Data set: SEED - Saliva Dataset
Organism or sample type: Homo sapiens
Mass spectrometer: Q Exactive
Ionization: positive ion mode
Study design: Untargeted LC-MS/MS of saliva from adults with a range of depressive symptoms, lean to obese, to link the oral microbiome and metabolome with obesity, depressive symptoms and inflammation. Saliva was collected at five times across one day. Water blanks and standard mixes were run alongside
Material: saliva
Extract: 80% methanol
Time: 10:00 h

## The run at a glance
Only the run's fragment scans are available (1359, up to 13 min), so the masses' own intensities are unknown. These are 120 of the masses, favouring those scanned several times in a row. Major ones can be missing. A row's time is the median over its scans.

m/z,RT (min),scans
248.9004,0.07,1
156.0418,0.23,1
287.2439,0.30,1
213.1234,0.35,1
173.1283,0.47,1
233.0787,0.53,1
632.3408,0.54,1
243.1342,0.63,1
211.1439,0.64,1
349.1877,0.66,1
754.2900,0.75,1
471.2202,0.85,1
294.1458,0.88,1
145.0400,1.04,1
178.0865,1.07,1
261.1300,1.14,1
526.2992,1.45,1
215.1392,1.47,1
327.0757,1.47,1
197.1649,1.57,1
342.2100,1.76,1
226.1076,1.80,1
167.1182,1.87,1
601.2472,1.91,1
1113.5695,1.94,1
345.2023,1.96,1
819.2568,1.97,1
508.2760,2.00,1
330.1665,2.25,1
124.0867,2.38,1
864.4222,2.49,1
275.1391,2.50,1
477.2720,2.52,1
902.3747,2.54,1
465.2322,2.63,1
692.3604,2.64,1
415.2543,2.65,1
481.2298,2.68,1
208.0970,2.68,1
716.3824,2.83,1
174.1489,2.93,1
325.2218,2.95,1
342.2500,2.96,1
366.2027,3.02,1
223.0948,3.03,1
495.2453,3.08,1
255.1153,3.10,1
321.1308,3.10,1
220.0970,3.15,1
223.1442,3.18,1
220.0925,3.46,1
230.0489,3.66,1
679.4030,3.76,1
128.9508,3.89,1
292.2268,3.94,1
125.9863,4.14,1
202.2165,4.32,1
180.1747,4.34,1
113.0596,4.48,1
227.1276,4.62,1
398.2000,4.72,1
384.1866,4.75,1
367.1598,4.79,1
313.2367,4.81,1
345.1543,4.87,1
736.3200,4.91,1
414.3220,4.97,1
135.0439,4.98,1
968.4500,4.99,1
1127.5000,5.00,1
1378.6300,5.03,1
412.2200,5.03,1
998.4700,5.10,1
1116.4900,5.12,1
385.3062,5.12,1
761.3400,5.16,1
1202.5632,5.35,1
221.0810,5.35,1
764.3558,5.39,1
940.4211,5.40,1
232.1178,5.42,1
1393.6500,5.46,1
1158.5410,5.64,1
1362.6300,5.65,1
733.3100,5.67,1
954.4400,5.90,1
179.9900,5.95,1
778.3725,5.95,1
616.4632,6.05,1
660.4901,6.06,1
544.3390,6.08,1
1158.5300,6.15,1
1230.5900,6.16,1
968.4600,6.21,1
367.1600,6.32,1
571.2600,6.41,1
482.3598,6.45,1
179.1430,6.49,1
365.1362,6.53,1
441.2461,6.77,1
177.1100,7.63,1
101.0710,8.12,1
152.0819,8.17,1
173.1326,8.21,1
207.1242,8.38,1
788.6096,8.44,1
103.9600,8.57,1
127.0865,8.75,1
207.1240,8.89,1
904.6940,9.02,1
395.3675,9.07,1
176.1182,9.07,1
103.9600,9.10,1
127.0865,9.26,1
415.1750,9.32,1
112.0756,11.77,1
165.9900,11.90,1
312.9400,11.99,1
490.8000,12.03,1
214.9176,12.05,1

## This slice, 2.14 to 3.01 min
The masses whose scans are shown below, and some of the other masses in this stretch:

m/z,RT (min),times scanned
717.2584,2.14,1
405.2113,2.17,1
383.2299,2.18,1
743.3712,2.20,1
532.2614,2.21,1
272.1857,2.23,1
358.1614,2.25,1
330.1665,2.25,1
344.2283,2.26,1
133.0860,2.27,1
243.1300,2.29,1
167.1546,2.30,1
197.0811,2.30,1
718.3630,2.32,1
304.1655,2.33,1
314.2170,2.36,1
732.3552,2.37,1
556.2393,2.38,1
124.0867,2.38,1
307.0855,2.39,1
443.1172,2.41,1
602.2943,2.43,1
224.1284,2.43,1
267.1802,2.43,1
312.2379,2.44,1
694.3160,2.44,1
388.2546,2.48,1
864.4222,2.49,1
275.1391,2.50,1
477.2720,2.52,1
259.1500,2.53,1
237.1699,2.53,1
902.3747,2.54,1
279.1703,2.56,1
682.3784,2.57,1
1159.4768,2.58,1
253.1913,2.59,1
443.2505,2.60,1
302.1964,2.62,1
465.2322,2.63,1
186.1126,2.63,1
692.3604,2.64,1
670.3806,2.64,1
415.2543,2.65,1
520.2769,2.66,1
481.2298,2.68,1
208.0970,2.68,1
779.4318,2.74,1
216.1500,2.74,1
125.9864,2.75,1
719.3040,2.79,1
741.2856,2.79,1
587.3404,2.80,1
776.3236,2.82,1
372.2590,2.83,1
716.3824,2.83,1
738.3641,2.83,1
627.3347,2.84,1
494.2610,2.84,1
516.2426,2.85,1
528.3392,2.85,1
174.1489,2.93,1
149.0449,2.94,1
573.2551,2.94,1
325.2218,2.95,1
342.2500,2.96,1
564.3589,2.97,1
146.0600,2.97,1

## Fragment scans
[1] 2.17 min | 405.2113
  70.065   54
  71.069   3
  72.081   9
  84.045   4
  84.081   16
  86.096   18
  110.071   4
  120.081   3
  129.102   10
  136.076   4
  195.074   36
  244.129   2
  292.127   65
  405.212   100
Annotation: C18H30N4NaO5+; most likely C18H30N4O5 as [M+Na]+. No structure assigned. Confidence 0.94. Class: Polypeptides.
Peak formulas, by exact mass:
- 405.212 C18H30N4NaO5+ (precursor)
- 292.127 C12H19N3NaO4+ (loss of C6H11NO)
- 195.074 C7H12N2NaO3+
- 136.076 C8H10NO+
- 129.102 C6H13N2O+
- 120.081 C8H10N+
- 110.071 C5H8N3+
- 86.096 C5H12N+
- 84.081 C5H10N+
- 84.045 C4H6NO+
- 72.081 C4H10N+
- 70.065 C4H8N+
Structure candidates for C18H30N4O5 [M+Na]+, most likely first:
- CC(C)CC(NC(=O)C1CCCN1C(=O)C1CCCN1C(=O)CN)C(=O)O (in silico): 0.09
- CCC(C)C(NC(=O)C1CCCN1C(=O)C1CCCN1C(=O)CN)C(=O)O (in silico): 0.07
- not listed: 0.84

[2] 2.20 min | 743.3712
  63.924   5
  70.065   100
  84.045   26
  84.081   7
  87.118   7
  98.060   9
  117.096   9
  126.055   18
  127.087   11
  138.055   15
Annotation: Fragments with one fitting formula: 138.055 C7H8NO2+, 127.087 C6H11N2O+, 98.060 C5H8NO+, 84.081 C5H10N+, 84.045 C4H6NO+, 70.065 C4H8N+. No formula scored well. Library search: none.

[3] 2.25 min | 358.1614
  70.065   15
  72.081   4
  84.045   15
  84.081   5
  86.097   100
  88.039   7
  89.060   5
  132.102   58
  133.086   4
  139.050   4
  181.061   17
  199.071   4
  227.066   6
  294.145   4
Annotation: C15H24N3O7+; most likely C15H23N3O7 as [M+H]+. No structure assigned. Confidence 0.92.
Peak formulas, by exact mass:
- 294.145 C14H20N3O4+ (loss of CH2O2 + H2O)
- 227.066 C9H11N2O5+ (loss of C6H13NO2)
- 199.071 C8H11N2O4+ (loss of C7H13NO3)
- 181.061 C8H9N2O3+ (loss of C7H15NO4)
- 139.050 C6H7N2O2+
- 133.086 C6H13O3+
- 132.102 C6H14NO2+
- 89.060 C4H9O2+
- 88.039 C3H6NO2+
- 86.097 C5H12N+
- 84.081 C5H10N+
- 84.045 C4H6NO+
- 72.081 C4H10N+
- 70.065 C4H8N+
Structure candidates for C15H23N3O7 [M+H]+, most likely first:
- CCC(C)C(NC(=O)C(CC(=O)O)NC(=O)C1CCC(=O)N1)C(=O)O (in silico): 0.14
- not listed: 0.86

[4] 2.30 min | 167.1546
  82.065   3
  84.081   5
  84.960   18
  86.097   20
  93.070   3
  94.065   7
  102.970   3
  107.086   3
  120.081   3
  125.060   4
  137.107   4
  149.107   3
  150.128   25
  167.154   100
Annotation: Composition C10H19N2+; not identified further. Confidence 0.97.
Peak formulas, by exact mass:
- 167.154 C10H19N2+ (precursor)
- 150.128 C10H16N+ (loss of NH3)
- 137.107 C8H13N2+ (loss of C2H6)
- 107.086 C8H11+ (loss of C2H8N2)
- 94.065 C6H8N+ (loss of C4H11N)
- 93.070 C7H9+ (loss of C3H10N2)
- 86.097 C5H12N+ (loss of C5H7N)
- 84.081 C5H10N+ (loss of C5H9N)
- 82.065 C5H8N+ (loss of C5H11N)

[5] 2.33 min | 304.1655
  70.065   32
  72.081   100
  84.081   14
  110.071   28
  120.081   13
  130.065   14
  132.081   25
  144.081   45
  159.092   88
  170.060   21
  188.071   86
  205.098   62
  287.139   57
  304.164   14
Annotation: [M+H]+ of C16H21N3O3. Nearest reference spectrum Val-trp, CC(C)C(N)C(=O)NC(Cc1c[nH]c2ccccc12)C(=O)O; the fit is partial, so an isomer is as likely. Class: Carboxylic acids and derivatives.
Peak formulas, by exact mass:
- 304.164 C16H22N3O3+ (precursor)
- 287.139 C16H19N2O3+ (loss of NH3)
- 205.098 C11H13N2O2+ (loss of C5H9NO)
- 188.071 C11H10NO2+ (loss of C5H12N2O)
- 170.060 C11H8NO+ (loss of C5H14N2O2)
- 159.092 C10H11N2+ (loss of C6H11NO3)
- 144.081 C10H10N+ (loss of C6H12N2O3)
- 132.081 C9H10N+ (loss of C7H12N2O3)
- 130.065 C9H8N+ (loss of C7H14N2O3)
- 120.081 C8H10N+ (loss of C8H12N2O3)
- 110.071 C5H8N3+ (loss of C11H14O3)
- 84.081 C5H10N+
- 72.081 C4H10N+
- 70.065 C4H8N+

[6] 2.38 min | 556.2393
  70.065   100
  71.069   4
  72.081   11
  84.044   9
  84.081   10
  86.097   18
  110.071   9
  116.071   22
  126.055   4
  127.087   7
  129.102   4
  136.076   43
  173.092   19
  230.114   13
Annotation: Composition C27H34N5O8+; not identified further. Confidence 0.98. Class: Polypeptides.
Peak formulas, by exact mass:
- 230.114 C9H16N3O4+
- 173.092 C7H13N2O3+
- 136.076 C8H10NO+
- 127.087 C6H11N2O+
- 126.055 C6H8NO2+
- 116.071 C5H10NO2+
- 110.071 C5H8N3+
- 86.097 C5H12N+
- 84.081 C5H10N+
- 84.044 C4H6NO+
- 72.081 C4H10N+
- 70.065 C4H8N+

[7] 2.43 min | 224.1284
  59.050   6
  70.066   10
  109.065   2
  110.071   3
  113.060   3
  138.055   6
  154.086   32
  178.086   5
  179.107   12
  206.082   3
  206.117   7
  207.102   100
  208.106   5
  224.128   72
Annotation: Composition C12H18NO3+; not identified further. Confidence 0.97.
Peak formulas, by exact mass:
- 224.128 C12H18NO3+ (precursor)
- 207.102 C12H15O3+ (loss of NH3)
- 206.117 C12H16NO2+ (loss of H2O)
- 179.107 C11H15O2+ (loss of CH3NO)
- 178.086 C10H12NO2+ (loss of C2H6O)
- 154.086 C8H12NO2+ (loss of C4H6O)
- 138.055 C7H8NO2+ (loss of C5H10O)
- 70.066 C4H8N+ (loss of C8H10O3)
- 59.050 C3H7O+ (loss of C9H11NO2)

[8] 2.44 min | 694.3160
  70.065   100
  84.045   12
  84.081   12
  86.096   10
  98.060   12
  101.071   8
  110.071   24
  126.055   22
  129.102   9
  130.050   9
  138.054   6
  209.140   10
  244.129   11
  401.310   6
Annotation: Fragments with one fitting formula: 130.050 C5H8NO3+, 129.102 C6H13N2O+, 126.055 C6H8NO2+, 110.071 C5H8N3+, 101.071 C4H9N2O+, 98.060 C5H8NO+, 86.096 C5H12N+, 84.081 C5H10N+, 84.045 C4H6NO+, 70.065 C4H8N+. No formula scored well. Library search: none.

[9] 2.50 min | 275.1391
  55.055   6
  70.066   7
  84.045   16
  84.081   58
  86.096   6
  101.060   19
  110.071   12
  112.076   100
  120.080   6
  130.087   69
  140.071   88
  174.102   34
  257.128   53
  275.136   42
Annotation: C15H19N2O3+; most likely C15H18N2O3 as [M+H]+. No structure assigned. Confidence 0.93.
Peak formulas, by exact mass:
- 275.136 C15H19N2O3+ (precursor)
- 257.128 C15H17N2O2+ (loss of H2O)
- 140.071 C7H10NO2+ (loss of C8H9NO)
- 130.087 C6H12NO2+ (loss of C9H7NO)
- 120.080 C8H10N+ (loss of C7H9NO3)
- 112.076 C6H10NO+ (loss of C9H9NO2)
- 101.060 C5H9O2+ (loss of C10H10N2O)
- 86.096 C5H12N+ (loss of C10H7NO3)
- 84.081 C5H10N+ (loss of C10H9NO3)
- 84.045 C4H6NO+ (loss of C11H13NO2)
- 70.066 C4H8N+
- 55.055 C4H7+
Structure candidates for C15H18N2O3 [M+H]+, most likely first:
- O=C(O)CCCCNCC(=O)c1c[nH]c2ccccc12 (in silico): 0.10
- not listed: 0.90

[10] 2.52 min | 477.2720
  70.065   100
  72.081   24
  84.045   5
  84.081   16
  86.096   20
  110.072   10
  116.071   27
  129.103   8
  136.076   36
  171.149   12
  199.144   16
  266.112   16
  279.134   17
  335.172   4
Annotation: C24H37N4O6+; most likely C24H36N4O6 as [M+H]+. No structure assigned. Confidence 0.96. Class: Polypeptides.
Peak formulas, by exact mass:
- 335.172 C16H23N4O4+ (loss of C8H14O2)
- 279.134 C14H19N2O4+ (loss of C10H18N2O2)
- 199.144 C10H19N2O2+
- 171.149 C9H19N2O+
- 136.076 C8H10NO+
- 129.103 C6H13N2O+
- 116.071 C5H10NO2+
- 110.072 C5H8N3+
- 86.096 C5H12N+
- 84.081 C5H10N+
- 84.045 C4H6NO+
- 72.081 C4H10N+
- 70.065 C4H8N+
Structure candidates for C24H36N4O6 [M+H]+, most likely first:
- CC(C)C(N)C(=O)NC(C(=O)NC(Cc1ccc(O)cc1)C(=O)N1CCCC1C(=O)O)C(C)C (in silico): 0.19
- not listed: 0.81

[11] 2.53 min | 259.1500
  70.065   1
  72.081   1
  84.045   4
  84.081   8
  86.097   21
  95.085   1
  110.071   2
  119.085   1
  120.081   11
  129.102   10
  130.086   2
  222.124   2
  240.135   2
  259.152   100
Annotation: Fragments with one fitting formula: 110.071 C5H8N3+. No formula scored well. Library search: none.

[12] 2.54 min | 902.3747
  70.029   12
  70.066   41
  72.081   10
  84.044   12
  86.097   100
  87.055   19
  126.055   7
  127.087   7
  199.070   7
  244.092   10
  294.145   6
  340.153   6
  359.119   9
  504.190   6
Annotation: Fragments with one fitting formula: 127.087 C6H11N2O+, 126.055 C6H8NO2+, 87.055 C3H7N2O+, 86.097 C5H12N+, 84.044 C4H6NO+, 72.081 C4H10N+, 70.066 C4H8N+, 70.029 C3H4NO+. No formula scored well. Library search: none.

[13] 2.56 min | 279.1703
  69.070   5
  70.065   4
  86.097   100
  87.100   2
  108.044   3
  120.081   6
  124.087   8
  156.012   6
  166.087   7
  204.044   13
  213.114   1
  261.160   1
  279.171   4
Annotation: C15H22N2O3, seen as [M+H]+. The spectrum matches H-Leu-Phe-OH, CC(C)CC(N)C(=O)NC(Cc1ccccc1)C(=O)O (MSI level 2). No standard was run, so an isomer is possible. Belongs to Organic acids and derivatives / Carboxylic acids and derivatives.
Peak formulas, by exact mass:
- 279.171 C15H23N2O3+ (precursor)
- 166.087 C9H12NO2+ (loss of C6H11NO)
- 120.081 C8H10N+ (loss of C7H13NO3)
- 86.097 C5H12N+ (loss of C10H11NO3)
- 69.070 C5H9+

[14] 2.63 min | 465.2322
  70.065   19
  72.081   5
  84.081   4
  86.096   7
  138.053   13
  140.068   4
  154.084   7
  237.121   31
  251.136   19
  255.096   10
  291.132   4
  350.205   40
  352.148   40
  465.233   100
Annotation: C20H34N4NaO7+; most likely C20H34N4O7 as [M+Na]+. No structure assigned. Confidence 0.99.
Peak formulas, by exact mass:
- 465.233 C20H34N4NaO7+ (precursor)
- 352.148 C14H23N3NaO6+ (loss of C6H11NO)
- 350.205 C16H29N3NaO4+ (loss of C4H5NO3)
- 291.132 C13H20N2NaO4+ (loss of C7H14N2O3)
- 255.096 C9H16N2NaO5+
- 251.136 C11H20N2NaO3+
- 237.121 C10H18N2NaO3+
- 154.084 C6H13NNaO2+
- 140.068 C5H11NNaO2+
- 138.053 C5H9NNaO2+
- 86.096 C5H12N+
- 84.081 C5H10N+
- 72.081 C4H10N+
- 70.065 C4H8N+
Structure candidates for C20H34N4O7 [M+Na]+, most likely first:
- CCC(C)C(NC(=O)C1CCCN1C(=O)C(NC(=O)C(N)CC(=O)O)C(C)C)C(=O)O (in silico): 0.07
- CC(C)CC(NC(=O)C1CCCN1C(=O)C(NC(=O)C(N)CC(=O)O)C(C)C)C(=O)O (in silico): 0.05
- not listed: 0.88

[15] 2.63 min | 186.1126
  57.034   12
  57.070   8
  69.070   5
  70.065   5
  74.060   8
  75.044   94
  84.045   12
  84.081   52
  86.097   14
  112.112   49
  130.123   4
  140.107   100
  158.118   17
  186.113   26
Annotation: Composition C9H16NO3+; not identified further. Confidence 0.99.
Peak formulas, by exact mass:
- 186.113 C9H16NO3+ (precursor)
- 158.118 C8H16NO2+ (loss of CO)
- 140.107 C8H14NO+ (loss of CH2O2)
- 130.123 C7H16NO+ (loss of C2O2)
- 112.112 C7H14N+ (loss of C2H2O3)
- 86.097 C5H12N+ (loss of C4H4O3)
- 84.081 C5H10N+ (loss of C4H6O3)
- 84.045 C4H6NO+ (loss of C5H10O2)
- 75.044 C3H7O2+ (loss of C6H9NO)
- 74.060 C3H8NO+ (loss of C6H8O2)
- 70.065 C4H8N+ (loss of C5H8O3)
- 69.070 C5H9+ (loss of C4H7NO3)
- 57.070 C4H9+ (loss of C5H7NO3)
- 57.034 C3H5O+ (loss of C6H11NO2)

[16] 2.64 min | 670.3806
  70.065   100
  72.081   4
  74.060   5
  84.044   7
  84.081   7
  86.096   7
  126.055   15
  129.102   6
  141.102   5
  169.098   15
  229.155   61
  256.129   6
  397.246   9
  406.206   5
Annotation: Fragments with one fitting formula: 129.102 C6H13N2O+, 86.096 C5H12N+, 84.081 C5H10N+, 84.044 C4H6NO+, 70.065 C4H8N+. No formula scored well. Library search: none.

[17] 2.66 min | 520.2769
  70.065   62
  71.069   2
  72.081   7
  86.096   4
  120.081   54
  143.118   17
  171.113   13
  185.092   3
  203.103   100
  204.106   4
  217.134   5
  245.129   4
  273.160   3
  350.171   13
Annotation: C25H38N5O7+; most likely C25H37N5O7 as [M+H]+. No structure assigned. Confidence 1.00. Class: Polypeptides.
Peak formulas, by exact mass:
- 350.171 C17H24N3O5+ (loss of C8H14N2O2)
- 245.129 C14H17N2O2+
- 217.134 C13H17N2O+
- 203.103 C8H15N2O4+
- 171.113 C8H15N2O2+
- 143.118 C7H15N2O+
- 120.081 C8H10N+
- 72.081 C4H10N+
- 70.065 C4H8N+
Structure candidates for C25H37N5O7 [M+H]+, most likely first:
- CC(N)C(=O)NC(C(=O)NC(Cc1ccccc1)C(=O)N1CCCC1C(=O)NC(CO)C(=O)O)C(C)C (in silico): 0.14
- not listed: 0.86

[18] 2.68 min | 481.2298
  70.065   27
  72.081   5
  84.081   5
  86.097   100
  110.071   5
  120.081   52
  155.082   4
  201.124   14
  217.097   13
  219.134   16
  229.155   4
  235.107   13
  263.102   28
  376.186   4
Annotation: C22H33N4O8+; most likely C22H32N4O8 as [M+H]+. No structure assigned. Confidence 0.99. Class: Polypeptides.
Peak formulas, by exact mass:
- 376.186 C19H26N3O5+ (loss of C3H7NO3)
- 263.102 C13H15N2O4+
- 235.107 C12H15N2O3+
- 229.155 C11H21N2O3+
- 219.134 C9H19N2O4+
- 217.097 C12H13N2O2+
- 201.124 C9H17N2O3+
- 155.082 C7H11N2O2+
- 120.081 C8H10N+
- 110.071 C5H8N3+
- 86.097 C5H12N+
- 84.081 C5H10N+
- 72.081 C4H10N+
- 70.065 C4H8N+
Structure candidates for C22H32N4O8 [M+H]+, most likely first:
- CC(C)CC(NC(=O)C(CC(=O)O)NC(=O)C(N)Cc1ccccc1)C(=O)NC(CO)C(=O)O (in silico): 0.10
- not listed: 0.90

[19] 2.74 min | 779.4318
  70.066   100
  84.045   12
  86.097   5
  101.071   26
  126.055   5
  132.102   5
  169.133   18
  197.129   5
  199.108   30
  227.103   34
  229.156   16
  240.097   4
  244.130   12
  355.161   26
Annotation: C36H59N8O11+; most likely C36H58N8O11 as [M+H]+. No structure assigned. Confidence 0.96.
Peak formulas, by exact mass:
- 240.097 C10H14N3O4+
- 229.156 C11H21N2O3+
- 227.103 C10H15N2O4+
- 199.108 C9H15N2O3+
- 197.129 C10H17N2O2+
- 169.133 C9H17N2O+
- 132.102 C6H14NO2+
- 126.055 C6H8NO2+
- 101.071 C4H9N2O+
- 86.097 C5H12N+
- 84.045 C4H6NO+
- 70.066 C4H8N+

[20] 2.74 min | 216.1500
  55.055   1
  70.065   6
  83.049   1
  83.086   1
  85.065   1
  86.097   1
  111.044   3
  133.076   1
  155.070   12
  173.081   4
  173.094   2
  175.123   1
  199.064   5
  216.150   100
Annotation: Fragments with one fitting formula: 133.076 C8H9N2+, 86.097 C5H12N+, 83.086 C6H11+, 70.065 C4H8N+, 55.055 C4H7+. No formula scored well. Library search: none.

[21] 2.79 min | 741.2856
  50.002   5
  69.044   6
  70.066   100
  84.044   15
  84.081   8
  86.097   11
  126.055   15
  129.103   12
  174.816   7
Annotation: C36H42N6NaO10+; most likely C36H42N6O10 as [M+Na]+. No structure assigned. Confidence 0.91. Class: Polypeptides. Another ion of the same compound would help confirm this.
Peak formulas, by exact mass:
- 129.103 C6H13N2O+
- 126.055 C6H8NO2+
- 86.097 C5H12N+
- 84.081 C5H10N+
- 84.044 C4H6NO+
- 70.066 C4H8N+
- 69.044 C3H5N2+
- 50.002 C3N+

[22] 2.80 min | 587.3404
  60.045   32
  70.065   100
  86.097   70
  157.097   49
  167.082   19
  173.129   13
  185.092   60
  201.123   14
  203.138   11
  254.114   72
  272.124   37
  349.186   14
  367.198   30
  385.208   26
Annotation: C26H47N6O9+; most likely C26H46N6O9 as [M+H]+. No structure assigned. Confidence 0.99. Class: Polypeptides.
Peak formulas, by exact mass:
- 385.208 C17H29N4O6+
- 272.124 C11H18N3O5+
- 254.114 C11H16N3O4+
- 203.138 C9H19N2O3+
- 201.123 C9H17N2O3+
- 185.092 C8H13N2O3+
- 173.129 C8H17N2O2+
- 167.082 C8H11N2O2+
- 157.097 C7H13N2O2+
- 86.097 C5H12N+
- 70.065 C4H8N+
- 60.045 C2H6NO+

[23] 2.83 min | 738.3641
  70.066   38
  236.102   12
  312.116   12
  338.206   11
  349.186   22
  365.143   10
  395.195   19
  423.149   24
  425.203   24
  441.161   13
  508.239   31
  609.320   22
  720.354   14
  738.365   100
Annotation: C31H53N7NaO12+; most likely C31H53N7O12 as [M+Na]+. No structure assigned. Confidence 0.94.
Peak formulas, by exact mass:
- 738.365 C31H53N7NaO12+ (precursor)
- 720.354 C31H51N7NaO11+ (loss of H2O)
- 236.102 C9H15N3NaO3+
- 70.066 C4H8N+

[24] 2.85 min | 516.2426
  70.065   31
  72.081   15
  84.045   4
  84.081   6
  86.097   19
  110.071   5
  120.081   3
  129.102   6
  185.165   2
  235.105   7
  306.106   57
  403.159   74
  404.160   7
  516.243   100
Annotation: C23H35N5NaO7+; most likely C23H35N5O7 as [M+Na]+. No structure assigned. Confidence 0.95. Class: Polypeptides.
Peak formulas, by exact mass:
- 516.243 C23H35N5NaO7+ (precursor)
- 403.159 C17H24N4NaO6+ (loss of C6H11NO)
- 235.105 C10H16N2NaO3+
- 129.102 C6H13N2O+
- 120.081 C8H10N+
- 110.071 C5H8N3+
- 86.097 C5H12N+
- 84.081 C5H10N+
- 84.045 C4H6NO+
- 72.081 C4H10N+
- 70.065 C4H8N+

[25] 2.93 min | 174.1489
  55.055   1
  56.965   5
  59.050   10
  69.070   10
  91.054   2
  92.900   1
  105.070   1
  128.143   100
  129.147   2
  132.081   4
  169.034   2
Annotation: C9H20NO2+; most likely C9H19NO2 as [M+H]+. No structure assigned. Confidence 0.99. Class: Carboxylic acids and derivatives.
Peak formulas, by exact mass:
- 128.143 C8H18N+ (loss of CH2O2)
- 69.070 C5H9+ (loss of C4H11NO2)
- 59.050 C3H7O+ (loss of C6H13NO)
Structure candidates for C9H19NO2 [M+H]+, most likely first:
- 2-Aminononanoic acid, CCCCCCCC(N)C(=O)O: 0.23
- not listed: 0.77

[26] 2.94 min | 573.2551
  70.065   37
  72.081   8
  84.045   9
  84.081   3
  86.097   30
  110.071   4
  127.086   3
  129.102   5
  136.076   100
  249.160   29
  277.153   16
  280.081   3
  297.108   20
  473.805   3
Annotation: Composition C28H37N4O9+; not identified further. Confidence 1.00. Class: Polypeptides.
Peak formulas, by exact mass:
- 297.108 C13H17N2O6+
- 249.160 C14H21N2O2+
- 136.076 C8H10NO+
- 129.102 C6H13N2O+
- 86.097 C5H12N+
- 84.045 C4H6NO+
- 72.081 C4H10N+
- 70.065 C4H8N+

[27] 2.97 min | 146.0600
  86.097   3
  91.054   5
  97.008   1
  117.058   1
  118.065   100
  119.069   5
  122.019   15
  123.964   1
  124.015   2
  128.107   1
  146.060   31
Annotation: Composition C9H8NO+; not identified further. Confidence 1.00.
Peak formulas, by exact mass:
- 146.060 C9H8NO+ (precursor)
- 118.065 C8H8N+ (loss of CO)
- 91.054 C7H7+ (loss of C2HNO)

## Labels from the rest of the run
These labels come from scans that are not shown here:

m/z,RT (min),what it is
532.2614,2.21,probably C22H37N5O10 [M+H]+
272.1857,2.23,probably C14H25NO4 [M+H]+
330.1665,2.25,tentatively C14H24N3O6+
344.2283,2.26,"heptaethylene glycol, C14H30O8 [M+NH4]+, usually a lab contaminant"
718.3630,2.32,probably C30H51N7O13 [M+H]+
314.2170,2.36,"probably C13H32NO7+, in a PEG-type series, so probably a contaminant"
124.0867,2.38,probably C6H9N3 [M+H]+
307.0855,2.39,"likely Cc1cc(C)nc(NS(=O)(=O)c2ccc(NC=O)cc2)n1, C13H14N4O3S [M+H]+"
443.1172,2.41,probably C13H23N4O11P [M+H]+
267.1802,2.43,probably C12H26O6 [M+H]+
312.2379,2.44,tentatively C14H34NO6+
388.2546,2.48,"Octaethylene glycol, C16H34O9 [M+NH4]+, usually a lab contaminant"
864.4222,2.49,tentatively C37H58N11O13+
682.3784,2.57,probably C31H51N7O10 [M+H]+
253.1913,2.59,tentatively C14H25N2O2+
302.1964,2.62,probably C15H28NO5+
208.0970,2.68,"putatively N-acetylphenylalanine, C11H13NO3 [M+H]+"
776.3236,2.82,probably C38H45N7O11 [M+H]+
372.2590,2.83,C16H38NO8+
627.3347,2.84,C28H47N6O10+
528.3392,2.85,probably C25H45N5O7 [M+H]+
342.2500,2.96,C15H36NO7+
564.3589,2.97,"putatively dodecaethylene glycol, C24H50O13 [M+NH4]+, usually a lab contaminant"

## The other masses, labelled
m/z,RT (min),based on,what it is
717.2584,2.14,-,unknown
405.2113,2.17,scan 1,probably C18H30N4O5 [M+Na]+
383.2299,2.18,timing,probably [M+H]+ of the molecule that gives 405.2113 (C18H30N4O5)
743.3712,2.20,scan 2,unknown
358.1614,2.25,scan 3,probably C15H23N3O7 [M+H]+
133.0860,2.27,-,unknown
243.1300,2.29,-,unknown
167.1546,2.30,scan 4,C10H19N2+
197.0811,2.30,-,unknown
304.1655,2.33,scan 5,"tentatively Val-trp or an isomer, C16H21N3O3 [M+H]+"
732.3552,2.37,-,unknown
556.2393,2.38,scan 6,C27H34N5O8+
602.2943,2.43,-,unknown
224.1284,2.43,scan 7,C12H18NO3+
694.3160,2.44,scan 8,unknown
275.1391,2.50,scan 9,probably C15H18N2O3 [M+H]+
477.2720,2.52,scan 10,probably C24H36N4O6 [M+H]+
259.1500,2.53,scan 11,unknown
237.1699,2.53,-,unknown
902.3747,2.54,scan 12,unknown
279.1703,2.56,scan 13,"putatively H-Leu-Phe-OH or an isomer, C15H22N2O3 [M+H]+"
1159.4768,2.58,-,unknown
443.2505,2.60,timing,probably [M+H]+ of the molecule that gives 465.2322 (C20H34N4O7)
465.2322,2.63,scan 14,probably C20H34N4O7 [M+Na]+
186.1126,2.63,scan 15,C9H16NO3+
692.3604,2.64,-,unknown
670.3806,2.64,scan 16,unknown
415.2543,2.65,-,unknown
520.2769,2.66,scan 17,probably C25H37N5O7 [M+H]+
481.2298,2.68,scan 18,probably C22H32N4O8 [M+H]+
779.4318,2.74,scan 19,probably C36H58N8O11 [M+H]+
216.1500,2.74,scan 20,unknown
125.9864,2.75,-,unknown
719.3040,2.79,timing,probably [M+H]+ of the molecule that gives 741.2856 (C36H42N6O10)
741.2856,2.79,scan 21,probably C36H42N6O10 [M+Na]+
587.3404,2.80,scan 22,probably C26H46N6O9 [M+H]+
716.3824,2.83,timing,probably [M+H]+ of the molecule that gives 738.3641 (C31H53N7O12)
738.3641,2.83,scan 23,probably C31H53N7O12 [M+Na]+
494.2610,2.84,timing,probably [M+H]+ of the molecule that gives 516.2426 (C23H35N5O7)
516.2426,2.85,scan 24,probably C23H35N5O7 [M+Na]+
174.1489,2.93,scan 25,probably C9H19NO2 [M+H]+
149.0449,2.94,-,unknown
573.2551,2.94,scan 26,C28H37N4O9+
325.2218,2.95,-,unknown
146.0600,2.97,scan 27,C9H8NO+

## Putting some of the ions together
- At 2.17 min, 2 masses probably come from one molecule, C18H30N4O5: 405.2113 [M+Na]+ and 383.2299 [M+H]+.
- At 2.63 min, 2 masses probably come from one molecule, C20H34N4O7: 465.2322 [M+Na]+ and 443.2505 [M+H]+.
- At 2.79 min, 2 masses probably come from one molecule, C36H42N6O10: 741.2856 [M+Na]+ and 719.3040 [M+H]+.
- At 2.83 min, 2 masses probably come from one molecule, C31H53N7O12: 738.3641 [M+Na]+ and 716.3824 [M+H]+.
- At 2.85 min, 2 masses probably come from one molecule, C23H35N5O7: 516.2426 [M+Na]+ and 494.2610 [M+H]+.